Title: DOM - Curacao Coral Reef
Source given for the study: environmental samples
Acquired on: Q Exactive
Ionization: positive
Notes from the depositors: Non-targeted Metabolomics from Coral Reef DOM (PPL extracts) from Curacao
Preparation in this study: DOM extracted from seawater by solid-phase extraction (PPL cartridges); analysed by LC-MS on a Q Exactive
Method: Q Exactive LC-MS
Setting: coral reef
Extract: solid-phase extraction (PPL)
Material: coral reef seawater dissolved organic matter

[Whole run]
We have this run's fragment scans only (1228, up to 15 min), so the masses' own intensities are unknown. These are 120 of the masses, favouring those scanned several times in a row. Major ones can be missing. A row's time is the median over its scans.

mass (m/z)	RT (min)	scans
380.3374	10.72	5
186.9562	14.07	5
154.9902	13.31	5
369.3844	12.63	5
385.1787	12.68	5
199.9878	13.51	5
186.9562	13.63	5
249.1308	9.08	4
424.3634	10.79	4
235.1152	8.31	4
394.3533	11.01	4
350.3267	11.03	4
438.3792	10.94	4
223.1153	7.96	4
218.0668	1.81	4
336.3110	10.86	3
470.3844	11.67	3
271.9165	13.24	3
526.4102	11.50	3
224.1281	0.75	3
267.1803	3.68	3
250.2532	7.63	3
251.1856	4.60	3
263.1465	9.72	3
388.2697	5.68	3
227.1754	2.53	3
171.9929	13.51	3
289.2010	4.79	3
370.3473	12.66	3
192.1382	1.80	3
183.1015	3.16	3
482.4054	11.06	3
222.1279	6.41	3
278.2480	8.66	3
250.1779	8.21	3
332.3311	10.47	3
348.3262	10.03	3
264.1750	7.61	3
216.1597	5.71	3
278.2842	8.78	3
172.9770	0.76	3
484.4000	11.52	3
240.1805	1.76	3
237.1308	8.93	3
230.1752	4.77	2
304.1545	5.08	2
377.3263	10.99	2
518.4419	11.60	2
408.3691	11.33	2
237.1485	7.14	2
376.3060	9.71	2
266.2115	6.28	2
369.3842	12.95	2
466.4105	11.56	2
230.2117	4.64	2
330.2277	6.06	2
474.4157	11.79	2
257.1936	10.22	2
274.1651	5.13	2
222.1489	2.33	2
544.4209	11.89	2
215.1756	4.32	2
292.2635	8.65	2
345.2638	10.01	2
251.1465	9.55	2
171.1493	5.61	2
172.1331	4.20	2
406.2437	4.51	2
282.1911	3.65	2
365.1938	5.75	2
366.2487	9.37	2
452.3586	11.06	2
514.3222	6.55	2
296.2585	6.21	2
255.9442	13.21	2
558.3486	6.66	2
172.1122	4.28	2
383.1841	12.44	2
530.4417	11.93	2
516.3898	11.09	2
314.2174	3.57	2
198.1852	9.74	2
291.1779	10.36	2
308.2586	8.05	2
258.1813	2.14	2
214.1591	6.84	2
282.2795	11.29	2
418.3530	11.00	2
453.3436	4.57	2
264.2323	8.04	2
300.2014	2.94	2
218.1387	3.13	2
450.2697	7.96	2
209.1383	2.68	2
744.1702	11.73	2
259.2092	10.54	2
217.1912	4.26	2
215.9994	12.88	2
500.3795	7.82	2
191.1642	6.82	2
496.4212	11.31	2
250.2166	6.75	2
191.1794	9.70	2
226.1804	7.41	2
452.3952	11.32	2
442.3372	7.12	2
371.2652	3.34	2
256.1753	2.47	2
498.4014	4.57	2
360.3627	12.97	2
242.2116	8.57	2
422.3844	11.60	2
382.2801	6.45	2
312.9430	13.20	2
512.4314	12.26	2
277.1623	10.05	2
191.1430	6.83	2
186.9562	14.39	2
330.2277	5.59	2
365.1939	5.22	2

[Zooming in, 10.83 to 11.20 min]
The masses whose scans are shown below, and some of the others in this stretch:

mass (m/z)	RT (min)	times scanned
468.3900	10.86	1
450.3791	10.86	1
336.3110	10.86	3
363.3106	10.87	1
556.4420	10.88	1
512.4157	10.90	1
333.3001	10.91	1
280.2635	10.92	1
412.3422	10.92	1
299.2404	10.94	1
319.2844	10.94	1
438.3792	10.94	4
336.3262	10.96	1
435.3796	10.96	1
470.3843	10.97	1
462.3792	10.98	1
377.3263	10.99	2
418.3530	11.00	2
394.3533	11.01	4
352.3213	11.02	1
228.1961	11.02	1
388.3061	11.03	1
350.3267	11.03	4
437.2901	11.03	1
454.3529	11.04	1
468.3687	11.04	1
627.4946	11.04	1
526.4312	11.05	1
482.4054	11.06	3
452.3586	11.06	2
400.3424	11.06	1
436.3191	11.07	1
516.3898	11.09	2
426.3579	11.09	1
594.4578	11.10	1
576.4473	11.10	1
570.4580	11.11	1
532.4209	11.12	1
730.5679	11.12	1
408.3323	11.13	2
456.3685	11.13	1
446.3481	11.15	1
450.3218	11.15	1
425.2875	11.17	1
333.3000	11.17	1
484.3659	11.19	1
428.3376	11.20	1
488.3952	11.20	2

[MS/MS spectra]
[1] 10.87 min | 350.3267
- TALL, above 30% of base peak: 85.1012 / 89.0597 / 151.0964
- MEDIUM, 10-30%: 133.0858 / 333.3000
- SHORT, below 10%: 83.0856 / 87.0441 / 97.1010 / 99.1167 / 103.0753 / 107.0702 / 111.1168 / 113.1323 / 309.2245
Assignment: Tentatively 2-[2-(2-tridecoxyethoxy)ethoxy]ethanol, CCCCCCCCCCCCCOCCOCCOCCO or a related isomer (C19H40O4, [M+NH4]+).
Assigned peaks: 85.1012 C6H13+; 99.1167 C7H15+; 107.0702 C4H11O3+; 151.0964 C6H15O4+ loss of C13H29N; 333.3000 C19H41O4+ loss of NH3

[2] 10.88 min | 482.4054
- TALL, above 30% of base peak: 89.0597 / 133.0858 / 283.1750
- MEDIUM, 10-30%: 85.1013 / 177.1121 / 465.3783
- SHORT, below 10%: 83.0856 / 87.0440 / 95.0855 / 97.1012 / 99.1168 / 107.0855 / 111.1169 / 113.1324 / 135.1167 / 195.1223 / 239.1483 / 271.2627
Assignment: Ion C25H56NO7+, likely [M+NH4]+ of C25H52O7; structure open.
Assigned peaks: 85.1013 C6H13+; 283.1750 C12H27O7+ loss of C13H29N; 465.3783 C25H53O7+ loss of NH3

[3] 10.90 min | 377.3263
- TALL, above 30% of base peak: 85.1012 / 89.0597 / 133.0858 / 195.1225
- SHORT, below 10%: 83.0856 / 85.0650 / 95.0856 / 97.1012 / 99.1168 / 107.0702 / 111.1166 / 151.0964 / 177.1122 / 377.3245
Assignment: Composition C21H45O5+; not identified further.
Assigned peaks: 85.1012 C6H13+; 107.0702 C4H11O3+; 151.0964 C6H15O4+; 195.1225 C8H19O5+ loss of C13H26; 377.3245 C21H45O5+ (precursor)

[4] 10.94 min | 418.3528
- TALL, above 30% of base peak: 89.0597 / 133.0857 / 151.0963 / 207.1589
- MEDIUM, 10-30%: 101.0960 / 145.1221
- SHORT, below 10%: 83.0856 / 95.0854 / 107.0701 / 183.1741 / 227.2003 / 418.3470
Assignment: Best ion formula, uncertain: C23H48NO5+.
Assigned peaks: 83.0856 C6H11+; 101.0960 C6H13O+; 107.0701 C4H11O3+; 145.1221 C8H17O2+; 151.0963 C6H15O4+; 207.1589 C10H23O4+

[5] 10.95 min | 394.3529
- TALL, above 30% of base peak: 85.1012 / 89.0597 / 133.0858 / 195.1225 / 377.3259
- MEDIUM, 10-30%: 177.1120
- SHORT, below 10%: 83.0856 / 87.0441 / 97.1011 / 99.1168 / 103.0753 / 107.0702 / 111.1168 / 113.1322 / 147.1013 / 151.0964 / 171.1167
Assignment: Losses from the precursor: NH3 to 377.3259. By mass alone: 151.0964 C6H15O4+, 133.0858 C6H13O3+, 107.0702 C4H11O3+, 89.0597 C4H9O2+, 85.1012 C6H13+. Often a marker: 133.0858 (polyethylene glycol unit), 89.0597 (polyethylene glycol unit); isomers are possible.

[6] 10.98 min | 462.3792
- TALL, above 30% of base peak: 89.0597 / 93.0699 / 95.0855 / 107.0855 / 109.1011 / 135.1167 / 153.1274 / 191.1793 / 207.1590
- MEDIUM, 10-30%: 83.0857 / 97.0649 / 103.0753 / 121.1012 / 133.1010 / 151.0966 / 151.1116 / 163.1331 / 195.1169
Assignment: Best ion formula, uncertain: C25H52NO6+.
Assigned peaks: 83.0857 C6H11+; 93.0699 C7H9+; 95.0855 C7H11+; 97.0649 C6H9O+; 103.0753 C5H11O2+; 107.0855 C8H11+; 109.1011 C8H13+; 121.1012 C9H13+; 133.1010 C10H13+; 135.1167 C10H15+; 151.0966 C6H15O4+; 151.1116 C10H15O+; 153.1274 C10H17O+; 163.1331 C8H19O3+; 191.1793 C14H23+; 195.1169 C15H15+; 207.1590 C10H23O4+

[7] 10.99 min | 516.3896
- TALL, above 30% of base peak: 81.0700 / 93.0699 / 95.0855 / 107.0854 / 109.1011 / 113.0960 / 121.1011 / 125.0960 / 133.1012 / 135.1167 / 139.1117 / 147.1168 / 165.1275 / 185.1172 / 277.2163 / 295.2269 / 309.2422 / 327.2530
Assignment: Best ion formula, uncertain: C28H54NO7+. The call may need more than this one scan.
Assigned peaks: 81.0700 C6H9+; 93.0699 C7H9+; 95.0855 C7H11+; 107.0854 C8H11+; 109.1011 C8H13+; 113.0960 C7H13O+; 121.1011 C9H13+; 125.0960 C8H13O+; 133.1012 C10H13+; 135.1167 C10H15+; 139.1117 C9H15O+; 147.1168 C11H15+; 165.1275 C11H17O+; 185.1172 C10H17O3+; 277.2163 C18H29O2+; 295.2269 C18H31O3+; 309.2422 C19H33O3+; 327.2530 C19H35O4+ loss of C9H19NO3

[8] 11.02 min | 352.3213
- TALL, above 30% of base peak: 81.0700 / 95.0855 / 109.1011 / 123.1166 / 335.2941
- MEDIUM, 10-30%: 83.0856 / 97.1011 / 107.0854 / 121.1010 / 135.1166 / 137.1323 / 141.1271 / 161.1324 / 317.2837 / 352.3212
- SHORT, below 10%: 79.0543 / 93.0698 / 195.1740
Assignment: Tentatively the lipid FA 22:3 (C22H38O2, [M+NH4]+).
Assigned peaks: 79.0543 C6H7+; 81.0700 C6H9+; 83.0856 C6H11+; 93.0698 C7H9+; 95.0855 C7H11+; 97.1011 C7H13+; 107.0854 C8H11+; 109.1011 C8H13+; 121.1010 C9H13+; 123.1166 C9H15+; 135.1166 C10H15+; 137.1323 C10H17+; 141.1271 C9H17O+; 161.1324 C12H17+; 195.1740 C13H23O+ loss of C9H19NO; 317.2837 C22H37O+ loss of H2O + NH3; 335.2941 C22H39O2+ loss of NH3; 352.3212 C22H42NO2+ (precursor)

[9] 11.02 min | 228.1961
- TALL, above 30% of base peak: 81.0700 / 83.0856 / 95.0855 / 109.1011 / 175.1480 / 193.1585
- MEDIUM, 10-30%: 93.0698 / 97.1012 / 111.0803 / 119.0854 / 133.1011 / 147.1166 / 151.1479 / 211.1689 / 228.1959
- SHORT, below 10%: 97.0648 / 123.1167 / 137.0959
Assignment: Composition C13H26NO2+; not identified further.
Assigned peaks: 81.0700 C6H9+ loss of C7H17NO2; 83.0856 C6H11+ loss of C7H15NO2; 93.0698 C7H9+; 95.0855 C7H11+ loss of C6H15NO2; 97.0648 C6H9O+ loss of C7H17NO; 97.1012 C7H13+ loss of C6H13NO2; 109.1011 C8H13+ loss of C5H13NO2; 111.0803 C7H11O+ loss of C6H15NO; 119.0854 C9H11+; 123.1167 C9H15+ loss of C4H11NO2; 133.1011 C10H13+; 147.1166 C11H15+; 151.1479 C11H19+ loss of C2H7NO2; 175.1480 C13H19+ loss of 2 H2O + NH3; 193.1585 C13H21O+ loss of H2O + NH3; 211.1689 C13H23O2+ loss of NH3; 228.1959 C13H26NO2+ (precursor)

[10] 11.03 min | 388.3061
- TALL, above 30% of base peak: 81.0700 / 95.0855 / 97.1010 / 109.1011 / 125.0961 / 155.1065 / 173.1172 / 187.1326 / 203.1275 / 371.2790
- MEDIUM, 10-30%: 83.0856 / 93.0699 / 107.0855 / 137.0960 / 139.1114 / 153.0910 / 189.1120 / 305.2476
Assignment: Best ion formula, uncertain: C21H42NO5+.
Assigned peaks: 81.0700 C6H9+; 83.0856 C6H11+; 93.0699 C7H9+; 95.0855 C7H11+; 97.1010 C7H13+; 107.0855 C8H11+; 109.1011 C8H13+; 125.0961 C8H13O+; 137.0960 C9H13O+; 139.1114 C9H15O+; 153.0910 C9H13O2+; 155.1065 C9H15O2+; 173.1172 C9H17O3+; 187.1326 C10H19O3+; 189.1120 C9H17O4+ loss of C12H25NO; 203.1275 C10H19O4+ loss of C11H23NO; 305.2476 C20H33O2+; 371.2790 C21H39O5+ loss of NH3

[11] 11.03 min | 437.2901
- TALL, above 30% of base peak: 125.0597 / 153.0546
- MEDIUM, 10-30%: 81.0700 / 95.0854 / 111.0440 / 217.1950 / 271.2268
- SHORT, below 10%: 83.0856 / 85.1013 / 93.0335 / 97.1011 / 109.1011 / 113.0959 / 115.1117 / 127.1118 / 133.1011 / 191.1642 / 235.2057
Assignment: Composition C25H41O6+; not identified further.
Assigned peaks: 81.0700 C6H9+; 83.0856 C6H11+; 85.1013 C6H13+; 93.0335 C6H5O+; 95.0854 C7H11+; 97.1011 C7H13+; 109.1011 C8H13+; 111.0440 C6H7O2+; 113.0959 C7H13O+; 115.1117 C7H15O+; 125.0597 C7H9O2+; 127.1118 C8H15O+; 133.1011 C10H13+; 153.0546 C8H9O3+; 191.1642 C10H23O3+; 217.1950 C16H25+; 235.2057 C16H27O+; 271.2268 C16H31O3+ loss of C9H10O3

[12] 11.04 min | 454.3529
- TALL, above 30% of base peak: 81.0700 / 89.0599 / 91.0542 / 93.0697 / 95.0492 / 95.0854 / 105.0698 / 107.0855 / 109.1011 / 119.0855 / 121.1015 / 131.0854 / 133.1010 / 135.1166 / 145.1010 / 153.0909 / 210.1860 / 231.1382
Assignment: Best ion formula, uncertain: C26H48NO5+.
Assigned peaks: 81.0700 C6H9+; 91.0542 C7H7+; 93.0697 C7H9+; 95.0492 C6H7O+; 95.0854 C7H11+; 105.0698 C8H9+; 107.0855 C8H11+; 109.1011 C8H13+; 119.0855 C9H11+; 121.1015 C9H13+; 131.0854 C10H11+; 133.1010 C10H13+; 135.1166 C10H15+; 145.1010 C11H13+; 153.0909 C9H13O2+; 210.1860 C13H24NO+; 231.1382 C15H19O2+

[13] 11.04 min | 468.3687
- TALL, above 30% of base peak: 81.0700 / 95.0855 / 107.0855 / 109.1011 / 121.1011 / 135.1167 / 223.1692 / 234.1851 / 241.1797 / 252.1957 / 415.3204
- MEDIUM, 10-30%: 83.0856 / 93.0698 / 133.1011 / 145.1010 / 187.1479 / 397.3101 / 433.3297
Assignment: Best ion formula, uncertain: C27H50NO5+.
Assigned peaks: 81.0700 C6H9+; 83.0856 C6H11+; 93.0698 C7H9+; 95.0855 C7H11+; 107.0855 C8H11+; 109.1011 C8H13+; 121.1011 C9H13+; 133.1011 C10H13+; 135.1167 C10H15+; 145.1010 C11H13+; 187.1479 C14H19+; 223.1692 C14H23O2+; 234.1851 C15H24NO+; 241.1797 C14H25O3+; 252.1957 C15H26NO2+; 397.3101 C27H41O2+; 415.3204 C27H43O3+ loss of 2 H2O + NH3; 433.3297 C27H45O4+ loss of H2O + NH3

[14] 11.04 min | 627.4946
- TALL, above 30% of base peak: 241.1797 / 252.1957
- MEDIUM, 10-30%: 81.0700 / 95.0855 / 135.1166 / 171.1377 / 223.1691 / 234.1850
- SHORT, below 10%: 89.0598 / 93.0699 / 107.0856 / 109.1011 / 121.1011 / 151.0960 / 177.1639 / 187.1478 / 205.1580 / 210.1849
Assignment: Candidate ion formulas, none certain: C35H67N2O7+, score 0.73. Assuming C35H67N2O7+: assigned product ions: 252.1957 C15H26NO2+, 241.1797 C14H25O3+, 234.1850 C15H24NO+, 223.1691 C14H23O2+, 187.1478 C14H19+, 171.1377 C10H19O2+, 151.0960 C6H15O4+, 135.1166 C10H15+, 121.1011 C9H13+, 109.1011 C8H13+, 107.0856 C8H11+, 95.0855 C7H11+, 93.0699 C7H9+, 81.0700 C6H9+.

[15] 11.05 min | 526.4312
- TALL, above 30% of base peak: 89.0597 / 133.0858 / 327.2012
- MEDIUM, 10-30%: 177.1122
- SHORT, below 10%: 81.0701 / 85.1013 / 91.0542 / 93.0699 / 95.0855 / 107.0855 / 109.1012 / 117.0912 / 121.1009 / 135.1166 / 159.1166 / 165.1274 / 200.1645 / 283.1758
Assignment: Ion C27H60NO8+, likely [M+NH4]+ of C27H56O8; structure open. Likely class: Organooxygen compounds.
Assigned peaks: 81.0701 C6H9+; 85.1013 C6H13+; 93.0699 C7H9+; 95.0855 C7H11+; 107.0855 C8H11+; 109.1012 C8H13+; 121.1009 C9H13+; 200.1645 C11H22NO2+; 283.1758 C12H27O7+; 327.2012 C14H31O8+ loss of C13H29N
Chance of each structure for C27H56O8 [M+NH4]+: CCCCCCCCCCCCCOCCOCCOCCOCCOCCOCCOCCO: 0.19; CCCCCCCCCCCC(C)OCCOCCOCCOCCOCCOCCOCCO (in silico): 0.10; none of these: 0.71

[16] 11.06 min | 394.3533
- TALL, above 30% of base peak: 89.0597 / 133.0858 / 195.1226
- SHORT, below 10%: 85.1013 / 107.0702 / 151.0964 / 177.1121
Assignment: Ion C21H48NO5+, likely [M+NH4]+ of C21H44O5; structure open.
Assigned peaks: 107.0702 C4H11O3+; 151.0964 C6H15O4+; 195.1226 C8H19O5+ loss of C13H29N
Chance of each structure for C21H44O5 [M+NH4]+: 2-[2-[2-(2-tridecoxyethoxy)ethoxy]ethoxy]ethanol, CCCCCCCCCCCCCOCCOCCOCCOCCO: 0.13; 2-[2-[2-(2-tridecan-7-yloxyethoxy)ethoxy]ethoxy]ethanol, CCCCCCC(CCCCCC)OCCOCCOCCOCCO: 0.06; CCCCCCCCCCCC(C)OCCOCCOCCOCCO (in silico): 0.04; none of these: 0.77

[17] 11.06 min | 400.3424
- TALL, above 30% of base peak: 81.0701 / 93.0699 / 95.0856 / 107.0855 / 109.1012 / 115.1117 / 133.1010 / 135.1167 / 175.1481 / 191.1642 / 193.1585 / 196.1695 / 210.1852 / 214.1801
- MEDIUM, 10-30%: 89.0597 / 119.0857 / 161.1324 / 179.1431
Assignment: Best ion formula, uncertain: C23H46NO4+.
Assigned peaks: 81.0701 C6H9+; 93.0699 C7H9+; 95.0856 C7H11+; 107.0855 C8H11+; 109.1012 C8H13+; 115.1117 C7H15O+; 119.0857 C9H11+; 133.1010 C10H13+; 135.1167 C10H15+; 161.1324 C12H17+; 175.1481 C13H19+; 179.1431 C12H19O+; 191.1642 C10H23O3+; 193.1585 C13H21O+; 196.1695 C12H22NO+; 210.1852 C13H24NO+ loss of C10H22O3; 214.1801 C12H24NO2+ loss of C11H22O2

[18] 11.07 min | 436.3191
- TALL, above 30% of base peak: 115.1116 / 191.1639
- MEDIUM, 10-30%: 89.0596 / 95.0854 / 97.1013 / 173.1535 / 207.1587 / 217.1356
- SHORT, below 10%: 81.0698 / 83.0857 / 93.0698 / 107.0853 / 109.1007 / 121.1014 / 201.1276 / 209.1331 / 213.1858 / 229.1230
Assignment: By mass alone: 173.1535 C10H21O2+, 121.1014 C9H13+, 115.1116 C7H15O+, 109.1007 C8H13+, 107.0853 C8H11+, 97.1013 C7H13+, 95.0854 C7H11+, 93.0698 C7H9+, 89.0596 C4H9O2+, 83.0857 C6H11+, 81.0698 C6H9+. Candidate ion formulas, none certain: C22H47NO5P+, score 0.19.

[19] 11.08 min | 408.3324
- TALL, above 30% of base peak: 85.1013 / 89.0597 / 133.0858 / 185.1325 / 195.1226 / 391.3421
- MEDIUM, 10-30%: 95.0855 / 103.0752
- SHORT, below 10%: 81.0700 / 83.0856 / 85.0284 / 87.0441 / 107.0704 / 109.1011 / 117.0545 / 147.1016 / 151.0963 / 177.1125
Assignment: Ion C21H46NO6+, likely [M+NH4]+ of C21H42O6; structure open.
Assigned peaks: 81.0700 C6H9+; 83.0856 C6H11+; 85.0284 C4H5O2+; 85.1013 C6H13+; 87.0441 C4H7O2+; 95.0855 C7H11+; 103.0752 C5H11O2+; 107.0704 C4H11O3+; 109.1011 C8H13+; 117.0545 C5H9O3+; 147.1016 C7H15O3+; 151.0963 C6H15O4+; 185.1325 C14H17+; 195.1226 C8H19O5+

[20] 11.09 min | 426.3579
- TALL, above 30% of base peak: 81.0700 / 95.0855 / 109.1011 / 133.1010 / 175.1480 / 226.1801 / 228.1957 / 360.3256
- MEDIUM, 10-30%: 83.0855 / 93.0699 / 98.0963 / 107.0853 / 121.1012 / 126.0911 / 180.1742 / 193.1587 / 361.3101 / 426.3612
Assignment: Best ion formula, uncertain: C25H48NO4+.
Assigned peaks: 81.0700 C6H9+; 83.0855 C6H11+; 93.0699 C7H9+; 95.0855 C7H11+; 98.0963 C6H12N+; 107.0853 C8H11+; 109.1011 C8H13+; 121.1012 C9H13+; 126.0911 C7H12NO+; 133.1010 C10H13+; 175.1480 C13H19+; 180.1742 C12H22N+; 193.1587 C13H21O+; 226.1801 C13H24NO2+; 228.1957 C13H26NO2+ loss of C12H22O2; 360.3256 C24H42NO+; 361.3101 C24H41O2+; 426.3612 C25H48NO4+ (precursor)

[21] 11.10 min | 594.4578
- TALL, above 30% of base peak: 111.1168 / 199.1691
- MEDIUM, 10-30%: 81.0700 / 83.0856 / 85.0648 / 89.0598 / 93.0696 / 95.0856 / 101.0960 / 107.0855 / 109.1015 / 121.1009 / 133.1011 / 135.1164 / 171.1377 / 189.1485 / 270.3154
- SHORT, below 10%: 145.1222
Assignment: Candidate ion formulas, none certain: C31H64NO9+, score 0.79. Assuming C31H64NO9+: fragments: 270.3154 C18H40N+, 199.1691 C12H23O2+, 189.1485 C10H21O3+, 171.1377 C10H19O2+, 145.1222 C8H17O2+, 135.1164 C10H15+, 133.1011 C10H13+, 121.1009 C9H13+, 111.1168 C8H15+, 109.1015 C8H13+, 107.0855 C8H11+, 101.0960 C6H13O+, 95.0856 C7H11+, 93.0696 C7H9+, 85.0648 C5H9O+, 83.0856 C6H11+, 81.0700 C6H9+.

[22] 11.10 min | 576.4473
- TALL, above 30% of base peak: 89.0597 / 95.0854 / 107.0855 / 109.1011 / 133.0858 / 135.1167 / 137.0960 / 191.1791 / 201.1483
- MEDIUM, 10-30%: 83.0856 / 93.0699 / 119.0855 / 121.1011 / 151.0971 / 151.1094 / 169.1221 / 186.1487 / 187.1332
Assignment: Candidate ion formulas, none certain: C31H62NO8+, score 0.85. Assuming C31H62NO8+: fragments: 201.1483 C11H21O3+, 191.1791 C14H23+, 187.1332 C10H19O3+, 186.1487 C10H20NO2+, 169.1221 C10H17O2+, 151.0971 C6H15O4+, 137.0960 C9H13O+, 135.1167 C10H15+, 121.1011 C9H13+, 119.0855 C9H11+, 109.1011 C8H13+, 107.0855 C8H11+, 95.0854 C7H11+, 93.0699 C7H9+, 83.0856 C6H11+.

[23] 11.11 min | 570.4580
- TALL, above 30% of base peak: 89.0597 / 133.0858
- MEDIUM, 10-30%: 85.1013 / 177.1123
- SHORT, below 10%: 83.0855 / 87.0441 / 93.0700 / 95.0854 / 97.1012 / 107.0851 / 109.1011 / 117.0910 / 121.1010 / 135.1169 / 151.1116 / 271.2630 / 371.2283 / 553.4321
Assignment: Ion C29H64NO9+, likely [M+NH4]+ of C29H60O9; structure open. Likely class: Organooxygen compounds.
Assigned peaks: 83.0855 C6H11+; 85.1013 C6H13+; 87.0441 C4H7O2+; 89.0597 C4H9O2+; 93.0700 C7H9+; 95.0854 C7H11+; 97.1012 C7H13+; 107.0851 C8H11+; 109.1011 C8H13+; 117.0910 C6H13O2+; 121.1010 C9H13+; 133.0858 C6H13O3+; 135.1169 C10H15+; 151.1116 C10H15O+; 177.1123 C8H17O4+; 271.2630 C17H35O2+; 371.2283 C16H35O9+ loss of C13H29N; 553.4321 C29H61O9+ loss of NH3

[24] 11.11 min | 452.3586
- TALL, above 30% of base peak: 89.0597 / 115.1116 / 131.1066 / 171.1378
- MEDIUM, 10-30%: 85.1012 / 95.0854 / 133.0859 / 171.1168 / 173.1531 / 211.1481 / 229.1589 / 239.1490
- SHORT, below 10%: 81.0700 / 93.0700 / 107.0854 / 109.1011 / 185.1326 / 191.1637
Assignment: Ion C23H50NO7+, likely [M+NH4]+ of C23H46O7; structure open. This scan alone may not settle the call.
Assigned peaks: 81.0700 C6H9+; 85.1012 C6H13+; 89.0597 C4H9O2+; 93.0700 C7H9+; 95.0854 C7H11+; 107.0854 C8H11+; 109.1011 C8H13+; 115.1116 C7H15O+; 131.1066 C7H15O2+; 133.0859 C6H13O3+; 171.1168 C13H15+; 171.1378 C10H19O2+; 173.1531 C10H21O2+; 185.1326 C14H17+; 191.1637 C10H23O3+; 211.1481 C16H19+; 229.1589 C16H21O+; 239.1490 C10H23O6+

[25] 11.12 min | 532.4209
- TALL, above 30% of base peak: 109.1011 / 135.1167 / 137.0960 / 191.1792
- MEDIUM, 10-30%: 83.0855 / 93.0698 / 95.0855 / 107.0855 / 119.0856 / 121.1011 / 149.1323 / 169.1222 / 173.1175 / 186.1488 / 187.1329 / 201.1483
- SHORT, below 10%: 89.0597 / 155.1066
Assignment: Best ion formula, uncertain: C29H58NO7+.
Assigned peaks: 83.0855 C6H11+; 93.0698 C7H9+; 95.0855 C7H11+; 107.0855 C8H11+; 109.1011 C8H13+; 119.0856 C9H11+; 121.1011 C9H13+; 135.1167 C10H15+; 137.0960 C9H13O+; 149.1323 C11H17+; 155.1066 C9H15O2+; 169.1222 C10H17O2+; 173.1175 C9H17O3+; 186.1488 C10H20NO2+; 187.1329 C10H19O3+; 191.1792 C14H23+; 201.1483 C11H21O3+

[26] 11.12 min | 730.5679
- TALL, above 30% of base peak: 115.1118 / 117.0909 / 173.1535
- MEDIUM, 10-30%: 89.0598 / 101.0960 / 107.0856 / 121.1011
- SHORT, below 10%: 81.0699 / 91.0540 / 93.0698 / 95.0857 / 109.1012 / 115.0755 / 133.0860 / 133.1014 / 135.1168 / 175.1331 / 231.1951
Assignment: Ion C37H80NO12+, likely [M+NH4]+ of C37H76O12; structure open.
Assigned peaks: 81.0699 C6H9+; 89.0598 C4H9O2+; 91.0540 C7H7+; 93.0698 C7H9+; 95.0857 C7H11+; 101.0960 C6H13O+; 107.0856 C8H11+; 109.1012 C8H13+; 115.0755 C6H11O2+; 115.1118 C7H15O+; 117.0909 C6H13O2+; 121.1011 C9H13+; 133.0860 C6H13O3+; 133.1014 C10H13+; 135.1168 C10H15+; 173.1535 C10H21O2+; 175.1331 C9H19O3+; 231.1951 C13H27O3+
Chance of each structure for C37H76O12 [M+NH4]+: CCCCOCC(C)OCC(C)OCC(C)OCC(C)OCC(C)OCC(C)OCC(C)OCC(C)OCC(C)OCC(C)OCC(C)O: 0.38; CCCCOC(C)COC(C)COC(C)COC(C)COC(C)COC(C)COC(C)COC(C)COC(C)COC(C)COC(C)CO: 0.13; CCCCOCCCOCCCOCCCOCCCOCCCOCCCOCCCOCCCOCCCOCCCOCCCO: 0.03; none of these: 0.46

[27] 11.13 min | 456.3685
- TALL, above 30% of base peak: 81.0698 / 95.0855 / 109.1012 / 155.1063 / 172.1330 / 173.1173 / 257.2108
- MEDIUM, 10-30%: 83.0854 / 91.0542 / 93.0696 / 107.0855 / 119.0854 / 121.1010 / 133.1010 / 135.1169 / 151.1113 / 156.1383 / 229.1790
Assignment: Best ion formula, uncertain: C26H50NO5+.
Assigned peaks: 81.0698 C6H9+; 83.0854 C6H11+; 91.0542 C7H7+; 93.0696 C7H9+; 95.0855 C7H11+; 107.0855 C8H11+; 109.1012 C8H13+; 119.0854 C9H11+; 121.1010 C9H13+; 133.1010 C10H13+; 135.1169 C10H15+; 151.1113 C10H15O+; 155.1063 C9H15O2+; 156.1383 C9H18NO+; 172.1330 C9H18NO2+; 173.1173 C9H17O3+; 229.1790 C13H25O3+; 257.2108 C15H29O3+ loss of C11H21NO2

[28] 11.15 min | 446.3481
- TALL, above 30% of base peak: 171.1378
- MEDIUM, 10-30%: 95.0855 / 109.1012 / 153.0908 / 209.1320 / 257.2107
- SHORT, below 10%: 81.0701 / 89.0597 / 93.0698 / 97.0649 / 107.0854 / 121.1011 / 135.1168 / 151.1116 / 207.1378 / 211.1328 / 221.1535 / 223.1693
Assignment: Best ion formula, uncertain: C24H48NO6+.
Assigned peaks: 81.0701 C6H9+; 93.0698 C7H9+; 95.0855 C7H11+; 97.0649 C6H9O+; 107.0854 C8H11+; 109.1012 C8H13+; 121.1011 C9H13+; 135.1168 C10H15+; 151.1116 C10H15O+; 153.0908 C9H13O2+; 171.1378 C10H19O2+; 207.1378 C13H19O2+; 209.1320 C16H17+; 211.1328 C12H19O3+; 221.1535 C14H21O2+; 223.1693 C14H23O2+; 257.2107 C15H29O3+ loss of C9H19NO3
Chance of each structure for C24H44O6 [M+NH4]+: Sorbitan monooleate, CCCCCCCCC=CCCCCCCCC(=O)OCC(O)C1OCC(O)C1O: 0.23; 2,5,8,17,20,23-hexaoxatricyclo[22.6.0.09,16]triacontane, C1CCCC2OCCOCCOC3CCCCCCC3OCCOCCOC2CC1: 0.04; CC1CCC2OCCOCCOC3CCC(C)CCC3OCCOCCOC2CC1: 0.04; none of these: 0.69

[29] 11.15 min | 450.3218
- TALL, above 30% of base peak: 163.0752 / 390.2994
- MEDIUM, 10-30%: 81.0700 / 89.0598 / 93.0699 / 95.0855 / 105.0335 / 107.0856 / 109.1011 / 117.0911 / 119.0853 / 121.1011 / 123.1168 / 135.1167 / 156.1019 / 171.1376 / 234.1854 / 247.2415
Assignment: Best ion formula, uncertain: C26H44NO5+.
Assigned peaks: 81.0700 C6H9+; 93.0699 C7H9+; 95.0855 C7H11+; 105.0335 C7H5O+; 107.0856 C8H11+; 109.1011 C8H13+; 117.0911 C6H13O2+; 119.0853 C9H11+; 121.1011 C9H13+; 123.1168 C9H15+; 135.1167 C10H15+; 156.1019 C8H14NO2+; 163.0752 C10H11O2+; 171.1376 C10H19O2+; 234.1854 C15H24NO+; 247.2415 C18H31+; 390.2994 C24H40NO3+ loss of C2H4O2

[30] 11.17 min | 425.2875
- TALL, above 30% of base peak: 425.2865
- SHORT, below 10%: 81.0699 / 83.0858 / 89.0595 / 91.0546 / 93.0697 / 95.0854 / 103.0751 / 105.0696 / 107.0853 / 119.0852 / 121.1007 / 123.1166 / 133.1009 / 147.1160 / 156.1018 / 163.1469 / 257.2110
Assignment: By mass alone: 156.1018 C8H14NO2+, 133.1009 C10H13+, 123.1166 C9H15+, 121.1007 C9H13+, 119.0852 C9H11+, 107.0853 C8H11+, 105.0696 C8H9+, 103.0751 C5H11O2+, 95.0854 C7H11+, 93.0697 C7H9+, 91.0546 C7H7+, 89.0595 C4H9O2+, 83.0858 C6H11+, 81.0699 C6H9+. Often a marker: 91.0546 (benzyl or tropylium), 89.0595 (polyethylene glycol unit); isomers are possible.

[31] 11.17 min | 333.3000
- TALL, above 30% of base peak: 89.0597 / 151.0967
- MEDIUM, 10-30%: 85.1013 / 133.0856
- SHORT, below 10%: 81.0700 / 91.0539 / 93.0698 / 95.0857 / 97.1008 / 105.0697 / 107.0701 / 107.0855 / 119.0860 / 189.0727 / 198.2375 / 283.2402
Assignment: Composition C19H41O4+; not identified further.
Assigned peaks: 81.0700 C6H9+; 85.1013 C6H13+; 91.0539 C7H7+; 93.0698 C7H9+; 95.0857 C7H11+; 97.1008 C7H13+; 107.0701 C4H11O3+; 107.0855 C8H11+; 119.0860 C9H11+; 151.0967 C6H15O4+ loss of C13H26

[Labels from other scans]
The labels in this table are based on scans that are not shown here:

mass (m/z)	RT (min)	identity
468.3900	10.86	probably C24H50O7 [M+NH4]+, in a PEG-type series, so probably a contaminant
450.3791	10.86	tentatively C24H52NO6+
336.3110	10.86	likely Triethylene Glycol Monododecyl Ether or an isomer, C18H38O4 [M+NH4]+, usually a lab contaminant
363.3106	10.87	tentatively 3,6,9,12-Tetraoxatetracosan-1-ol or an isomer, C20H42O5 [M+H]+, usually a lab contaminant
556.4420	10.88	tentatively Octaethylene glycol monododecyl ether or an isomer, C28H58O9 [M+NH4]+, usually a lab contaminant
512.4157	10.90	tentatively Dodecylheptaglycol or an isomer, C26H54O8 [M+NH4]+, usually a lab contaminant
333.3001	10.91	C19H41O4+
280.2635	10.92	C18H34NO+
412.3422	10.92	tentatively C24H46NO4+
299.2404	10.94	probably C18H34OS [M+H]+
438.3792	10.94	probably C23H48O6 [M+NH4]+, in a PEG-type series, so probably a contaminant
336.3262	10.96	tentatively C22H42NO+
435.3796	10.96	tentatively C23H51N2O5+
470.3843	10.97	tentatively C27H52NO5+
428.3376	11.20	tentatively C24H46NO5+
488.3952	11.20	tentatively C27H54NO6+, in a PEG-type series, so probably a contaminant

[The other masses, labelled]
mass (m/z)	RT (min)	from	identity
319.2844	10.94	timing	probably [M+H]+ of the molecule that gives 336.3110 (likely Triethylene Glycol Monododecyl Ether or an isomer), usually a lab contaminant
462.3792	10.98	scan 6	tentatively C25H52NO6+
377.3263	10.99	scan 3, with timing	probably [M+H]+ of the molecule that gives 394.3533 (C21H44O5), in a PEG-type series, so probably a contaminant
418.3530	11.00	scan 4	tentatively C23H48NO5+
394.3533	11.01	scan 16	probably C21H44O5 [M+NH4]+, in a PEG-type series, so probably a contaminant
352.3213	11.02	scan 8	tentatively FA 22:3, C22H38O2 [M+NH4]+
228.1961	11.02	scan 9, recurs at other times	C13H26NO2+ (perhaps background, or a peak's tail)
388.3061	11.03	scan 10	tentatively C21H42NO5+
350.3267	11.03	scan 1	tentatively 2-[2-(2-tridecoxyethoxy)ethoxy]ethanol or an isomer, C19H40O4 [M+NH4]+, usually a lab contaminant
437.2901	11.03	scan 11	C25H41O6+
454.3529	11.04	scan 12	tentatively C26H48NO5+
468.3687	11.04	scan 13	tentatively C27H50NO5+
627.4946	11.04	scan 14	unassigned
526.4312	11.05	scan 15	probably C27H56O8 [M+NH4]+, in a PEG-type series, so probably a contaminant
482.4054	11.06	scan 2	probably C25H52O7 [M+NH4]+, in a PEG-type series, so probably a contaminant
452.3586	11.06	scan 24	probably C23H46O7 [M+NH4]+
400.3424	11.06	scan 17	tentatively C23H46NO4+, in a PEG-type series, so probably a contaminant
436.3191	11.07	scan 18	unassigned
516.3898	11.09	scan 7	tentatively C28H54NO7+
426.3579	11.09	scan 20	tentatively C25H48NO4+
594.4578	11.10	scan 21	unassigned
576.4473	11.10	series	probably a PEG-type polymer or detergent, in a series 44.026 Da apart in neutral mass
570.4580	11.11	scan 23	probably C29H60O9 [M+NH4]+, in a PEG-type series, so probably a contaminant
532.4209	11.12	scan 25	tentatively C29H58NO7+, in a PEG-type series, so probably a contaminant
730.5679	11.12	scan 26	probably C37H76O12 [M+NH4]+
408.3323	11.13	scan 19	probably C21H42O6 [M+NH4]+
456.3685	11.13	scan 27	tentatively C26H50NO5+
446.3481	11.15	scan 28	tentatively C24H48NO6+
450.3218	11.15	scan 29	tentatively C26H44NO5+
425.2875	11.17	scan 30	unassigned
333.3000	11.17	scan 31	C19H41O4+
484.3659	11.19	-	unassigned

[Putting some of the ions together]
- At 10.86 min, 2 masses probably come from one molecule, likely Triethylene Glycol Monododecyl Ether or an isomer (C18H38O4), usually a lab contaminant: 336.3110 [M+NH4]+ and 319.2844 [M+H]+.
- At 11.01 min, 2 masses probably come from one molecule, C21H44O5, in a PEG-type series, so probably a contaminant: 394.3533 [M+NH4]+ and 377.3263 [M+H]+.